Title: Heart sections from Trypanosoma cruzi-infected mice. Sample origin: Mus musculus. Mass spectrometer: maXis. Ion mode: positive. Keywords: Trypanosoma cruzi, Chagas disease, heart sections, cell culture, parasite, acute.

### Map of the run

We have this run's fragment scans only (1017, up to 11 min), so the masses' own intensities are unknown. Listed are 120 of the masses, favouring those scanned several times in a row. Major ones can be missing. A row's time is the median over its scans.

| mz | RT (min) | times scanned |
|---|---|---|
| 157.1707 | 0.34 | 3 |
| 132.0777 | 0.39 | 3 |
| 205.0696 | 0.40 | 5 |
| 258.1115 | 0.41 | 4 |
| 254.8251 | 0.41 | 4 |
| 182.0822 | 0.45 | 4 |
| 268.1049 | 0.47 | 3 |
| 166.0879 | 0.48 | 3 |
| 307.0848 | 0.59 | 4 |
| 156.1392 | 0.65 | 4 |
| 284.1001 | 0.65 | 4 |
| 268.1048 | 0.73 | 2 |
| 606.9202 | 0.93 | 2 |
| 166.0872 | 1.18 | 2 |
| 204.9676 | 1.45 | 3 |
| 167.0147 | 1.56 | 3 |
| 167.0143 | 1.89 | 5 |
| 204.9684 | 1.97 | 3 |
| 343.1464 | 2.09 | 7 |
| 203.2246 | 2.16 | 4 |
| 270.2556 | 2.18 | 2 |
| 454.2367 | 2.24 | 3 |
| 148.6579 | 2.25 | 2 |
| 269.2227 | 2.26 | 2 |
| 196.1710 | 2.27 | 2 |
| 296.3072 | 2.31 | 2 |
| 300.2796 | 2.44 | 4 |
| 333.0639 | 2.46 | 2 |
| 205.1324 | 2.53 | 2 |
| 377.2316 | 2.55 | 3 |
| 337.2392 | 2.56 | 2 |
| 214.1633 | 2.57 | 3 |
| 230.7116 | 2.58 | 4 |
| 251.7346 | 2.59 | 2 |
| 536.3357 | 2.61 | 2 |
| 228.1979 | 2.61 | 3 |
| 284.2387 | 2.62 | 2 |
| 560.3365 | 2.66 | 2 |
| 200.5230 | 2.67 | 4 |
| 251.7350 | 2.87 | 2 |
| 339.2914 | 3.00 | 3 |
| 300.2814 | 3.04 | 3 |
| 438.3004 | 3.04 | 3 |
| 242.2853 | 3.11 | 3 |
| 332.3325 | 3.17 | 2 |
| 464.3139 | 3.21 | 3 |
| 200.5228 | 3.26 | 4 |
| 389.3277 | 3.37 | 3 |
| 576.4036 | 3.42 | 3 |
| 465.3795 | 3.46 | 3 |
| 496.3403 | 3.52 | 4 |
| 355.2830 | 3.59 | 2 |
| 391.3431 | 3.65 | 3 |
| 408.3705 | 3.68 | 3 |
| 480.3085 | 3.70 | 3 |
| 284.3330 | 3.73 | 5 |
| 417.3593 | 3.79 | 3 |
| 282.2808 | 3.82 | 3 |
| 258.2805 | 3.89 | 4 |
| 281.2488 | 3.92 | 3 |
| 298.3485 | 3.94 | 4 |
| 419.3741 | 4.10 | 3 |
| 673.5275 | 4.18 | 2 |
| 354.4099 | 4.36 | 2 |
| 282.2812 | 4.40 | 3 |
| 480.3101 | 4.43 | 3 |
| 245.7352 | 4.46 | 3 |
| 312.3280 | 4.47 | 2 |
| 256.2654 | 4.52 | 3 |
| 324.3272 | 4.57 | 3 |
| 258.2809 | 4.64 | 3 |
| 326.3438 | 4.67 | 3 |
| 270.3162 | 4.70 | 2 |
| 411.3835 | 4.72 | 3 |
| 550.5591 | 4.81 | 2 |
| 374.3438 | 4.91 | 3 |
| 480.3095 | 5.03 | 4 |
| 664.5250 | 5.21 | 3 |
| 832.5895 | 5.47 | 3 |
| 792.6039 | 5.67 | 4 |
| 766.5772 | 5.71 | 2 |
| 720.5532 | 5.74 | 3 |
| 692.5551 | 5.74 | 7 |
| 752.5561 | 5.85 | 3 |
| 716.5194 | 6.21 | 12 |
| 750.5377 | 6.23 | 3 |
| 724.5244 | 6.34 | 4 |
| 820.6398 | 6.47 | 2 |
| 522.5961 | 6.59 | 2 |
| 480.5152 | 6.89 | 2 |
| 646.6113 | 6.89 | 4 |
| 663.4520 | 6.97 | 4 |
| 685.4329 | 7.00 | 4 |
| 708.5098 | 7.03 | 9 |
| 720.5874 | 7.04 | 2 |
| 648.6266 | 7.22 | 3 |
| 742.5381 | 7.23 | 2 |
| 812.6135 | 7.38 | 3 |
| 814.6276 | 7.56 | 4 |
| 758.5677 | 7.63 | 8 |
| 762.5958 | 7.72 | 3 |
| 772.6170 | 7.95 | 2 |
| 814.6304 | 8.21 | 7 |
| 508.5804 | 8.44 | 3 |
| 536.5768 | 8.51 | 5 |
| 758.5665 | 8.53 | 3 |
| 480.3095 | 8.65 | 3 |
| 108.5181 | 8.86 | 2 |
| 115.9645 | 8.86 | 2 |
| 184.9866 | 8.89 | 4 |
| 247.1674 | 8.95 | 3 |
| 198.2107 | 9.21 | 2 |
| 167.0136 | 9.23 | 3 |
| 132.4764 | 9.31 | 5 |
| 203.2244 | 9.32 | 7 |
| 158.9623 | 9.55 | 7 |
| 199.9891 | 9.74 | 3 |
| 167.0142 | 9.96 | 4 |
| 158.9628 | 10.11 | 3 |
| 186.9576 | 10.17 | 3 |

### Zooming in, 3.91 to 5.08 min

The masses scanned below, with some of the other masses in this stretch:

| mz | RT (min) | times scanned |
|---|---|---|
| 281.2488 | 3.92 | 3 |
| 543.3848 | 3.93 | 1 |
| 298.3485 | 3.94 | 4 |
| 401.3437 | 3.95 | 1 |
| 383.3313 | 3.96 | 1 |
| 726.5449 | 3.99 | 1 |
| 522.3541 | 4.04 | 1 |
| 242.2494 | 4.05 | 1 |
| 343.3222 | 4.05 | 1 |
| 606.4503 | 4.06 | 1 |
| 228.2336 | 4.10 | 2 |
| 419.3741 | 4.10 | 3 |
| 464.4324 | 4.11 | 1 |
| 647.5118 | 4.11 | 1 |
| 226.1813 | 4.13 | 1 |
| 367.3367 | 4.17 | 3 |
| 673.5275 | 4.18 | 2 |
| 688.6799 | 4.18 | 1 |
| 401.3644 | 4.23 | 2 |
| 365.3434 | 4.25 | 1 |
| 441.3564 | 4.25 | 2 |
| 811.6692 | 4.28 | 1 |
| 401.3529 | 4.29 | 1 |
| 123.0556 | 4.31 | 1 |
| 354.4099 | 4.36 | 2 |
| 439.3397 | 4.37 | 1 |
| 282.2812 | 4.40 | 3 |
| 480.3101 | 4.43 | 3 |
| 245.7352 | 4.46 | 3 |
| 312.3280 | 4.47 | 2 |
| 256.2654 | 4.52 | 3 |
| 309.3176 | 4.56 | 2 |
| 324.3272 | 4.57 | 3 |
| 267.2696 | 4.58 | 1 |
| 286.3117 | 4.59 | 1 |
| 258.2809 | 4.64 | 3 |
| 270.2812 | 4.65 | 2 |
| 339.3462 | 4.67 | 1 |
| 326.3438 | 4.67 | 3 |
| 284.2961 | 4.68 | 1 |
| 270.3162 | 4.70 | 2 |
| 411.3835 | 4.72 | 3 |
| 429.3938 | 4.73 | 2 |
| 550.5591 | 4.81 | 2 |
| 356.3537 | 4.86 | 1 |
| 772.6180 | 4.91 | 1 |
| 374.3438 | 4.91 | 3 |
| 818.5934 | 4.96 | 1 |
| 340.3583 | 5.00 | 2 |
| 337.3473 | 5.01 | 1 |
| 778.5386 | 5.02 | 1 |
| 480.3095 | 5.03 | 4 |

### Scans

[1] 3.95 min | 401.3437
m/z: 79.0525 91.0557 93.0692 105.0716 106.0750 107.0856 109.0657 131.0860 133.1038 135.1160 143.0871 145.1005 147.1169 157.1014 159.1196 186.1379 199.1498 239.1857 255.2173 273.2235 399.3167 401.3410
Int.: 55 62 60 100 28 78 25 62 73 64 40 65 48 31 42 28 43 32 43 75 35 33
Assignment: Best ion formula, uncertain: C27H45O2+.
Peak formulas, by exact mass: 401.3410: C27H45O2+ precursor | 273.2235: C19H29O+ | 199.1498: C15H19+ | 157.1014: C12H13+ | 147.1169: C11H15+ | 145.1005: C11H13+ | 143.0871: C11H11+ | 135.1160: C10H15+ | 131.0860: C10H11+ | 109.0657: C7H9O+ | 107.0856: C8H11+ | 105.0716: C8H9+ | 93.0692: C7H9+ | 91.0557: C7H7+

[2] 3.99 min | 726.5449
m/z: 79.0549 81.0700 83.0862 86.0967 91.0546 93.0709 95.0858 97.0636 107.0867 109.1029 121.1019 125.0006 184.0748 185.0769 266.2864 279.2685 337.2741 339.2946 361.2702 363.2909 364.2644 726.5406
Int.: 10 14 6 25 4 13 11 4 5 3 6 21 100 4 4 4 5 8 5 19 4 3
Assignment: Best ion formula, uncertain: C41H77NO7P+.
Peak formulas, by exact mass: 726.5406: C41H77NO7P+ precursor | 363.2909: C23H39O3+ | 337.2741: C21H37O3+ | 266.2864: C18H36N+ | 121.1019: C9H13+ | 107.0867: C8H11+ | 97.0636: C6H9O+ | 95.0858: C7H11+ | 93.0709: C7H9+ | 91.0546: C7H7+ | 86.0967: C5H12N+ | 83.0862: C6H11+ | 81.0700: C6H9+ | 79.0549: C6H7+

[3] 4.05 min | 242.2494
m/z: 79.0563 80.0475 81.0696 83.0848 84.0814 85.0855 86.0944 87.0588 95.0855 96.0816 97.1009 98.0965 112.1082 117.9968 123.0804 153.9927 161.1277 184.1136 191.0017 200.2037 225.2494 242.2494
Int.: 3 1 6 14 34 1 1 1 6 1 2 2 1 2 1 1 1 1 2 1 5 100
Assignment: Ion C15H32NO+, likely [M+H]+ of C15H31NO; structure open.
Peak formulas, by exact mass: 242.2494: C15H32NO+ precursor | 98.0965: C6H12N+ | 97.1009: C7H13+ | 95.0855: C7H11+ | 84.0814: C5H10N+ | 83.0848: C6H11+ | 81.0696: C6H9+
Candidates for C15H31NO [M+H]+, with the chance of each: octapinol, CCCC(CCC)CC1CCN(CCO)CC1 9% | CCCCCCCCCCC=CCC(O)CN (in silico) 5% | something else 86%

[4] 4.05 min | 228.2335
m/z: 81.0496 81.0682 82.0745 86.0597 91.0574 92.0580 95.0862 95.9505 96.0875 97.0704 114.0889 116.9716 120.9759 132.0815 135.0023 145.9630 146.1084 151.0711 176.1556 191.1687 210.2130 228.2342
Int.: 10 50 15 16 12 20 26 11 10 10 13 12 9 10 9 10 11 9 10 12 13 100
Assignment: Best ion formula, uncertain: C14H30NO+. A better scan would help confirm this.

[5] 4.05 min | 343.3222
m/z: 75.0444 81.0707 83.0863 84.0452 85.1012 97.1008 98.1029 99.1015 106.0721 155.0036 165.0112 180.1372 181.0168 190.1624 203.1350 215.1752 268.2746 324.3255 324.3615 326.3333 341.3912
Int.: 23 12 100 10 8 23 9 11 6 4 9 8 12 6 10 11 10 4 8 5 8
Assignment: Ion C21H43O3+, likely [M+H]+ of C21H42O3; structure open.
Peak formulas, by exact mass: 97.1008: C7H13+ | 85.1012: C6H13+ | 83.0863: C6H11+ | 81.0707: C6H9+ | 75.0444: C3H7O2+

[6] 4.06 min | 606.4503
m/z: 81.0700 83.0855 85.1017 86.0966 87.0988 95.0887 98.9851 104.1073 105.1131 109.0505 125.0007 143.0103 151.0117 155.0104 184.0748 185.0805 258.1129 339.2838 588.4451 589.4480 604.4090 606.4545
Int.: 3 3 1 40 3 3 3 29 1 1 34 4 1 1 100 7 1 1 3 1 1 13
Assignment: Likely the lipid LPC 24:1 (C32H64NO7P, [M+H]+).
Peak formulas, by exact mass: 606.4545: C32H65NO7P+ precursor | 104.1073: C5H14NO+ | 86.0966: C5H12N+

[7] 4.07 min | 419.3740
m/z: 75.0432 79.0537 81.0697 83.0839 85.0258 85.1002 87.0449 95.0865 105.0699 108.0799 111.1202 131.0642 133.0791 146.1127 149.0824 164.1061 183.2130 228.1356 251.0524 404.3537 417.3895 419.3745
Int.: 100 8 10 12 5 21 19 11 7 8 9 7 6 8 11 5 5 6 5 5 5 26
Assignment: Tentatively 3-(2-hydroxy-3-octadecoxypropoxy)propane-1,2-diol, CCCCCCCCCCCCCCCCCCOCC(O)COCC(O)CO or a related isomer (C24H50O5, [M+H]+). A better scan would help confirm this.
Peak formulas, by exact mass: 419.3745: C24H51O5+ precursor | 183.2130: C13H27+ | 149.0824: C6H13O4+ | 105.0699: C8H9+ | 95.0865: C7H11+ | 87.0449: C4H7O2+ | 85.1002: C6H13+ | 83.0839: C6H11+ | 81.0697: C6H9+ | 79.0537: C6H7+ | 75.0432: C3H7O2+
Candidates for C24H50O5 [M+H]+, with the chance of each: 3-(2-hydroxy-3-octadecoxypropoxy)propane-1,2-diol, CCCCCCCCCCCCCCCCCCOCC(O)COCC(O)CO 16% | CC(C)CCCCCCCCCCCCCCCOCC(O)COCC(O)CO 6% | something else 78%

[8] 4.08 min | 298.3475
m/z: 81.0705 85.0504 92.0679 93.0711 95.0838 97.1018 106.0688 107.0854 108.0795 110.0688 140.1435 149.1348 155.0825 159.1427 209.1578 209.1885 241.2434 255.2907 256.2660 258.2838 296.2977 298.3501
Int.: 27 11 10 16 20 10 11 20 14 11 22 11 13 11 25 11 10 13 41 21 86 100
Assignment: Best ion formula, uncertain: C20H44N+. A better scan would help confirm this.

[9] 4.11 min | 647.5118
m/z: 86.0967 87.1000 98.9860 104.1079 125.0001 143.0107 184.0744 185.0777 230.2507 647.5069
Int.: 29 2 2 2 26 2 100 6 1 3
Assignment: Ion C35H72N2O6P+, likely [M+H]+ of C35H71N2O6P; structure open. Class: Sphingolipids.
Peak formulas, by exact mass: 647.5069: C35H72N2O6P+ precursor | 86.0967: C5H12N+

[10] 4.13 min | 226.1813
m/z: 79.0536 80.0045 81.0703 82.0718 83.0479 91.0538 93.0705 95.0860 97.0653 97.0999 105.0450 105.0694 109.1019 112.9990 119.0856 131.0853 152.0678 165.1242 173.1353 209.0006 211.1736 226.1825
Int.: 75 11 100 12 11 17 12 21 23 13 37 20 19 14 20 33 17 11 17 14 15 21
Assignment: Best ion formula, uncertain: C13H24NO2+.
Peak formulas, by exact mass: 226.1825: C13H24NO2+ precursor | 131.0853: C10H11+ | 119.0856: C9H11+ | 109.1019: C8H13+ | 105.0694: C8H9+ | 97.0999: C7H13+ | 97.0653: C6H9O+ | 95.0860: C7H11+ | 93.0705: C7H9+ | 91.0538: C7H7+ | 83.0479: C5H7O+ | 81.0703: C6H9+ | 79.0536: C6H7+

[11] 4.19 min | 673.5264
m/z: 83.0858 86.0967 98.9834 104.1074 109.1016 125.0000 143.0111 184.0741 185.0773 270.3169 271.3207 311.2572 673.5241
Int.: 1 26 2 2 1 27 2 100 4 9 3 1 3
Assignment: Ion C37H74N2O6P+, likely [M+H]+ of C37H73N2O6P; structure open.
Peak formulas, by exact mass: 673.5241: C37H74N2O6P+ precursor | 270.3169: C18H40N+ | 86.0967: C5H12N+

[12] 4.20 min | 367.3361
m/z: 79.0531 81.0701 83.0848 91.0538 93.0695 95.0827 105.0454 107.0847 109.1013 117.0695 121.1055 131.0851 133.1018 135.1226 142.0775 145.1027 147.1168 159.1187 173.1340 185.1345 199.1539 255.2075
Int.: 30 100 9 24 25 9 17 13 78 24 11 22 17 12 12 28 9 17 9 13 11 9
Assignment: Best ion formula, uncertain: C27H43+. Class: Steroids and steroid derivatives.
Peak formulas, by exact mass: 185.1345: C14H17+ | 173.1340: C13H17+ | 159.1187: C12H15+ | 147.1168: C11H15+ | 145.1027: C11H13+ | 133.1018: C10H13+ | 131.0851: C10H11+ | 117.0695: C9H9+ | 109.1013: C8H13+ | 107.0847: C8H11+ | 93.0695: C7H9+ | 91.0538: C7H7+ | 83.0848: C6H11+ | 81.0701: C6H9+ | 79.0531: C6H7+

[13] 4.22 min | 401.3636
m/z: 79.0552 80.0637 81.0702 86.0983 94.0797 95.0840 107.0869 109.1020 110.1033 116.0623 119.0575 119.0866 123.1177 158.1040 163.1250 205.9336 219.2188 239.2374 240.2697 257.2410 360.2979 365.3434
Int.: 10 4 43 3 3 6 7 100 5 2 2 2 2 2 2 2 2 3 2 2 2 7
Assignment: Ion C24H49O4+, likely [M+H]+ of C24H48O4; structure open.
Peak formulas, by exact mass: 365.3434: C24H45O2+ | 109.1020: C8H13+ | 107.0869: C8H11+ | 95.0840: C7H11+ | 81.0702: C6H9+ | 79.0552: C6H7+

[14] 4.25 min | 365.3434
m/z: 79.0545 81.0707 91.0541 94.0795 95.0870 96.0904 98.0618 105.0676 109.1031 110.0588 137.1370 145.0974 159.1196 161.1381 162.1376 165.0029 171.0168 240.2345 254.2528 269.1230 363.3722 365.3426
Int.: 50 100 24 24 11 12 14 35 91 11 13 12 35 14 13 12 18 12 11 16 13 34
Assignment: Comes out with scan 13, and together they fit one molecule, C24H48O4, as [M+H]+ there and [M+H-2H2O]+ here. That would make the ion C24H45O2+.
Peak formulas, by exact mass: 365.3426: C24H45O2+ precursor | 109.1031: C8H13+ | 95.0870: C7H11+ | 91.0541: C7H7+ | 81.0707: C6H9+ | 79.0545: C6H7+

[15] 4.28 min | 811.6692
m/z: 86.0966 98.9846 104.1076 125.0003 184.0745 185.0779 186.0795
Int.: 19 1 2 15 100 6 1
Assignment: Ion C47H92N2O6P+, likely [M+H]+ of C47H91N2O6P; structure open. Class: Sphingolipids. A better scan would help confirm this.
Peak formulas, by exact mass: 86.0966: C5H12N+

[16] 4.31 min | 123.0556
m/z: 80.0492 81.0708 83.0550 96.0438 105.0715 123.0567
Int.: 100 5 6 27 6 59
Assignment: Tentatively Nicotinamide, NC(=O)c1cccnc1 or a related isomer (C6H6N2O, [M+H]+).
Peak formulas, by exact mass: 123.0567: C6H7N2O+ precursor | 96.0438: C5H6NO+ | 80.0492: C5H6N+
Candidates for C6H6N2O [M+H]+, with the chance of each: Nicotinamide, NC(=O)c1cccnc1 45% | Isonicotinamide, NC(=O)c1ccncc1 3% | something else 52%

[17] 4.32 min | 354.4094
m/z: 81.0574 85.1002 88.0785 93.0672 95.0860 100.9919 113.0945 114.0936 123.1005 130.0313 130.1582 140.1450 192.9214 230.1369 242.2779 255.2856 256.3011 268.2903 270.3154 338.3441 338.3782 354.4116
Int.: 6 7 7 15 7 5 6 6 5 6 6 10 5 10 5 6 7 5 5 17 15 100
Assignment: Best ion formula, uncertain: C24H52N+.

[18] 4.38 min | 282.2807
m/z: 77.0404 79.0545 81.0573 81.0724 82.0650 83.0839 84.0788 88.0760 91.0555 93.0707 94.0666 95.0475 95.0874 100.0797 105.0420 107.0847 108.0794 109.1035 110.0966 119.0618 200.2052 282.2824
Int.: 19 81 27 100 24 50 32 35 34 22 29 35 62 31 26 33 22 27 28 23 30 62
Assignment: Best ion formula, uncertain: C18H36NO+. A better scan would help confirm this.
Peak formulas, by exact mass: 282.2824: C18H36NO+ precursor | 110.0966: C7H12N+ | 108.0794: C7H10N+ | 107.0847: C8H11+ | 95.0874: C7H11+ | 95.0475: C6H7O+ | 94.0666: C6H8N+ | 93.0707: C7H9+ | 91.0555: C7H7+ | 88.0760: C4H10NO+ | 83.0839: C6H11+ | 82.0650: C5H8N+ | 79.0545: C6H7+ | 77.0404: C6H5+

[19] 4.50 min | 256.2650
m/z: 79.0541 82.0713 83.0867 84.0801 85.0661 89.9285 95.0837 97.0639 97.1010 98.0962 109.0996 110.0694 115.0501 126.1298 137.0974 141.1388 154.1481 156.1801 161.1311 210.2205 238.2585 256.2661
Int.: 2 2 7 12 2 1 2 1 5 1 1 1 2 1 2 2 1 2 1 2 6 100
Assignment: Ion C16H34NO+, likely [M+H]+ of C16H33NO; structure open.
Peak formulas, by exact mass: 256.2661: C16H34NO+ precursor | 210.2205: C14H28N+ | 126.1298: C8H16N+ | 109.0996: C8H13+ | 98.0962: C6H12N+ | 97.1010: C7H13+ | 97.0639: C6H9O+ | 85.0661: C5H9O+ | 84.0801: C5H10N+ | 83.0867: C6H11+ | 79.0541: C6H7+

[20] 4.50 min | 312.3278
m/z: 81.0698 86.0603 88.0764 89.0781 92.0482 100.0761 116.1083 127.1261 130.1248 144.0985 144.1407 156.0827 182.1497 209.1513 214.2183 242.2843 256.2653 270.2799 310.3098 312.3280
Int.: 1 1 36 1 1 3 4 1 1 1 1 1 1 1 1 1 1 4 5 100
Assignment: Best ion formula, uncertain: C20H42NO+. A better scan would help confirm this.
Peak formulas, by exact mass: 312.3280: C20H42NO+ precursor | 270.2799: C17H36NO+ | 130.1248: C7H16NO+ | 116.1083: C6H14NO+ | 100.0761: C5H10NO+ | 88.0764: C4H10NO+

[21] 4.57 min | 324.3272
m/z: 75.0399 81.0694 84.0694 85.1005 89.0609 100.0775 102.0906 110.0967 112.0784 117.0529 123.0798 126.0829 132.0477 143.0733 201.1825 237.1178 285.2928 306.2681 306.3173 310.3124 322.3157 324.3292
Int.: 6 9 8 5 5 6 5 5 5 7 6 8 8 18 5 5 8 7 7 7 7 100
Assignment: Best ion formula, uncertain: C21H42NO+. A better scan would help confirm this.

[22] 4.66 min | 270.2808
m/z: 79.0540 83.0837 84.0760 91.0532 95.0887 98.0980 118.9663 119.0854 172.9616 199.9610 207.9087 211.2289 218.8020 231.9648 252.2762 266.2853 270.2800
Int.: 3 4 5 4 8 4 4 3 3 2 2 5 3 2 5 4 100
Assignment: Best ion formula, uncertain: C17H36NO+. A better scan would help confirm this.

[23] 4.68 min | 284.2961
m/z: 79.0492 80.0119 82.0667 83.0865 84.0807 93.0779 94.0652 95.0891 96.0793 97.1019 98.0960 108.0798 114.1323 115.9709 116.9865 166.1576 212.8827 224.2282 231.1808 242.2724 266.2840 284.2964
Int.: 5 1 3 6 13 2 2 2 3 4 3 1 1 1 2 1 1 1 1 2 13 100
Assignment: Ion formula C18H38NO+; adduct and structure open.
Peak formulas, by exact mass: 284.2964: C18H38NO+ precursor | 266.2840: C18H36N+ | 98.0960: C6H12N+ | 97.1019: C7H13+ | 96.0793: C6H10N+ | 84.0807: C5H10N+ | 83.0865: C6H11+ | 82.0667: C5H8N+
Candidates for C18H37NO [M+H]+, with the chance of each: 1-deoxy-3-dehydrosphinganine, CCCCCCCCCCCCCCCC(=O)C(C)N 6% | something else 94%

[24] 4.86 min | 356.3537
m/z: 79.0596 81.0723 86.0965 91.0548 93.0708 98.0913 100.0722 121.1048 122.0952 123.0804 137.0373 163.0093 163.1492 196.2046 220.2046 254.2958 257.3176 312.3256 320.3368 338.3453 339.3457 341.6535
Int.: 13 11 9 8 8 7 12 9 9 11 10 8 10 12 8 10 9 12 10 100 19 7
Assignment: Best ion formula, uncertain: C22H46NO2+.
Peak formulas, by exact mass: 338.3453: C22H44NO+ | 312.3256: C20H42NO+ | 196.2046: C13H26N+ | 163.1492: C12H19+ | 123.0804: C8H11O+ | 122.0952: C8H12N+ | 93.0708: C7H9+ | 91.0548: C7H7+ | 86.0965: C5H12N+

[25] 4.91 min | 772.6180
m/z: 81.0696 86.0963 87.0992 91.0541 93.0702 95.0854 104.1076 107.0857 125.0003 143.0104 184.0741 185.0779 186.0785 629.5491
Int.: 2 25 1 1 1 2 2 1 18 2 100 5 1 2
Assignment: [M+H]+ of PC O-36:2, C44H86NO7P.
Peak formulas, by exact mass: 86.0963: C5H12N+

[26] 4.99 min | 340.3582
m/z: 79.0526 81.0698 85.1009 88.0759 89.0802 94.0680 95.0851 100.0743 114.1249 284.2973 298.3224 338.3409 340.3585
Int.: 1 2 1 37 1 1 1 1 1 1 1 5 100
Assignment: Ion C22H46NO+, likely [M+H]+ of C22H45NO; structure open.
Peak formulas, by exact mass: 340.3585: C22H46NO+ precursor | 88.0759: C4H10NO+ | 81.0698: C6H9+
Candidates for C22H45NO [M+H]+, with the chance of each: 4-octadecylmorpholine, CCCCCCCCCCCCCCCCCCN1CCOCC1 14% | something else 86%

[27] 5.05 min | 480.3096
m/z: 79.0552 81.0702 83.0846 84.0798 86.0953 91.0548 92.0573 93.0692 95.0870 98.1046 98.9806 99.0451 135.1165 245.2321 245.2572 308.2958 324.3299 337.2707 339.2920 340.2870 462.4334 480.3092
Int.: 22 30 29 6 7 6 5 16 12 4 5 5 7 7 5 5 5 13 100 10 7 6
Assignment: Ion C23H47NO7P+, likely [M+H]+ of C23H46NO7P; structure open. Class: Glycerophospholipids.
Peak formulas, by exact mass: 480.3092: C23H47NO7P+ precursor | 340.2870: C20H38NO3+ | 339.2920: C21H39O3+ | 337.2707: C21H37O3+ | 324.3299: C21H42NO+ | 308.2958: C20H38NO+ | 135.1165: C10H15+ | 99.0451: C5H7O2+ | 95.0870: C7H11+ | 93.0692: C7H9+ | 91.0548: C7H7+ | 86.0953: C5H12N+ | 84.0798: C5H10N+ | 83.0846: C6H11+ | 81.0702: C6H9+ | 79.0552: C6H7+

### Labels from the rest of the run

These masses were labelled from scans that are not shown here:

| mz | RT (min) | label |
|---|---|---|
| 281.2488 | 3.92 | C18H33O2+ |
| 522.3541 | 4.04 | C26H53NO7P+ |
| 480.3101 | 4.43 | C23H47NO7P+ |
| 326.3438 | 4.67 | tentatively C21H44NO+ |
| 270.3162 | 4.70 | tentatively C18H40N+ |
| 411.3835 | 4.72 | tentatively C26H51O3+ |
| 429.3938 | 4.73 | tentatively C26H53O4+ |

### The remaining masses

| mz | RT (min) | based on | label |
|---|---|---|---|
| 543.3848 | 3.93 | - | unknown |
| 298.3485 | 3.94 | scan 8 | tentatively C20H44N+ |
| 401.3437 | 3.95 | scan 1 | tentatively C27H45O2+ |
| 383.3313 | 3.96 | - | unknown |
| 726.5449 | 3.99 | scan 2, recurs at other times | tentatively C41H77NO7P+ (perhaps background, or a peak's tail) |
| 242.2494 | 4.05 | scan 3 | probably C15H31NO [M+H]+ |
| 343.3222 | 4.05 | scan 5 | probably C21H42O3 [M+H]+ |
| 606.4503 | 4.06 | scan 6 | likely LPC 24:1, C32H64NO7P [M+H]+ |
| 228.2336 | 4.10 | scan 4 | tentatively C14H30NO+ |
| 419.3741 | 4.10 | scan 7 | tentatively 3-(2-hydroxy-3-octadecoxypropoxy)propane-1,2-diol or an isomer, C24H50O5 [M+H]+, usually a lab contaminant |
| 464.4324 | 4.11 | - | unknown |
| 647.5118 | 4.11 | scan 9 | probably C35H71N2O6P [M+H]+ |
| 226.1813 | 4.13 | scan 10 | tentatively C13H24NO2+ |
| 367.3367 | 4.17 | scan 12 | tentatively C27H43+ |
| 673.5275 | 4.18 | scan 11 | probably C37H73N2O6P [M+H]+ |
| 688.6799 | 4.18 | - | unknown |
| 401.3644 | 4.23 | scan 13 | probably C24H48O4 [M+H]+ |
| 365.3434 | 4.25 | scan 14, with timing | probably [M+H-2H2O]+ of the molecule that gives 401.3644 (C24H48O4) |
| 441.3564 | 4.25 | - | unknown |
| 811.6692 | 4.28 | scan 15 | probably C47H91N2O6P [M+H]+ |
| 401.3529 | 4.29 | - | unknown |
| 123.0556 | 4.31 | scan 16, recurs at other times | tentatively Nicotinamide or an isomer, C6H6N2O [M+H]+ (perhaps background, or a peak's tail) |
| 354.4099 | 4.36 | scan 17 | tentatively C24H52N+ |
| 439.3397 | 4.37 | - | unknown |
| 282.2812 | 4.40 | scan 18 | tentatively C18H36NO+ |
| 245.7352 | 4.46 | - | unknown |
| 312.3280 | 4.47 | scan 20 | tentatively C20H42NO+ |
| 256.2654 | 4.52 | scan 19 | probably C16H33NO [M+H]+ |
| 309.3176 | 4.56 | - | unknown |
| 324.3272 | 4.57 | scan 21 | tentatively C21H42NO+ |
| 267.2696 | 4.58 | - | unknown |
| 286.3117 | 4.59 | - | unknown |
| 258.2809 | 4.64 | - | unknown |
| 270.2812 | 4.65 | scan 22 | tentatively C17H36NO+ |
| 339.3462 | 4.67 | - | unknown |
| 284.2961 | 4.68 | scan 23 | C18H38NO+ |
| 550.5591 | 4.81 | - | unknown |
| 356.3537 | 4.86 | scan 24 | tentatively C22H46NO2+ |
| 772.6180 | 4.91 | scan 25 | PC O-36:2, C44H86NO7P [M+H]+ |
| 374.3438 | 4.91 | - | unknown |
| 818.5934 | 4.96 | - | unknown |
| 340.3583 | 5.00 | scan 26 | probably C22H45NO [M+H]+ |
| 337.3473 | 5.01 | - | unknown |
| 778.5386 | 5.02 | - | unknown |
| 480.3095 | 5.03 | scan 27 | probably C23H46NO7P [M+H]+ |

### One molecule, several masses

- At 4.23 min, 2 masses probably come from one molecule, C24H48O4: 401.3644 [M+H]+ and 365.3434 [M+H-2H2O]+.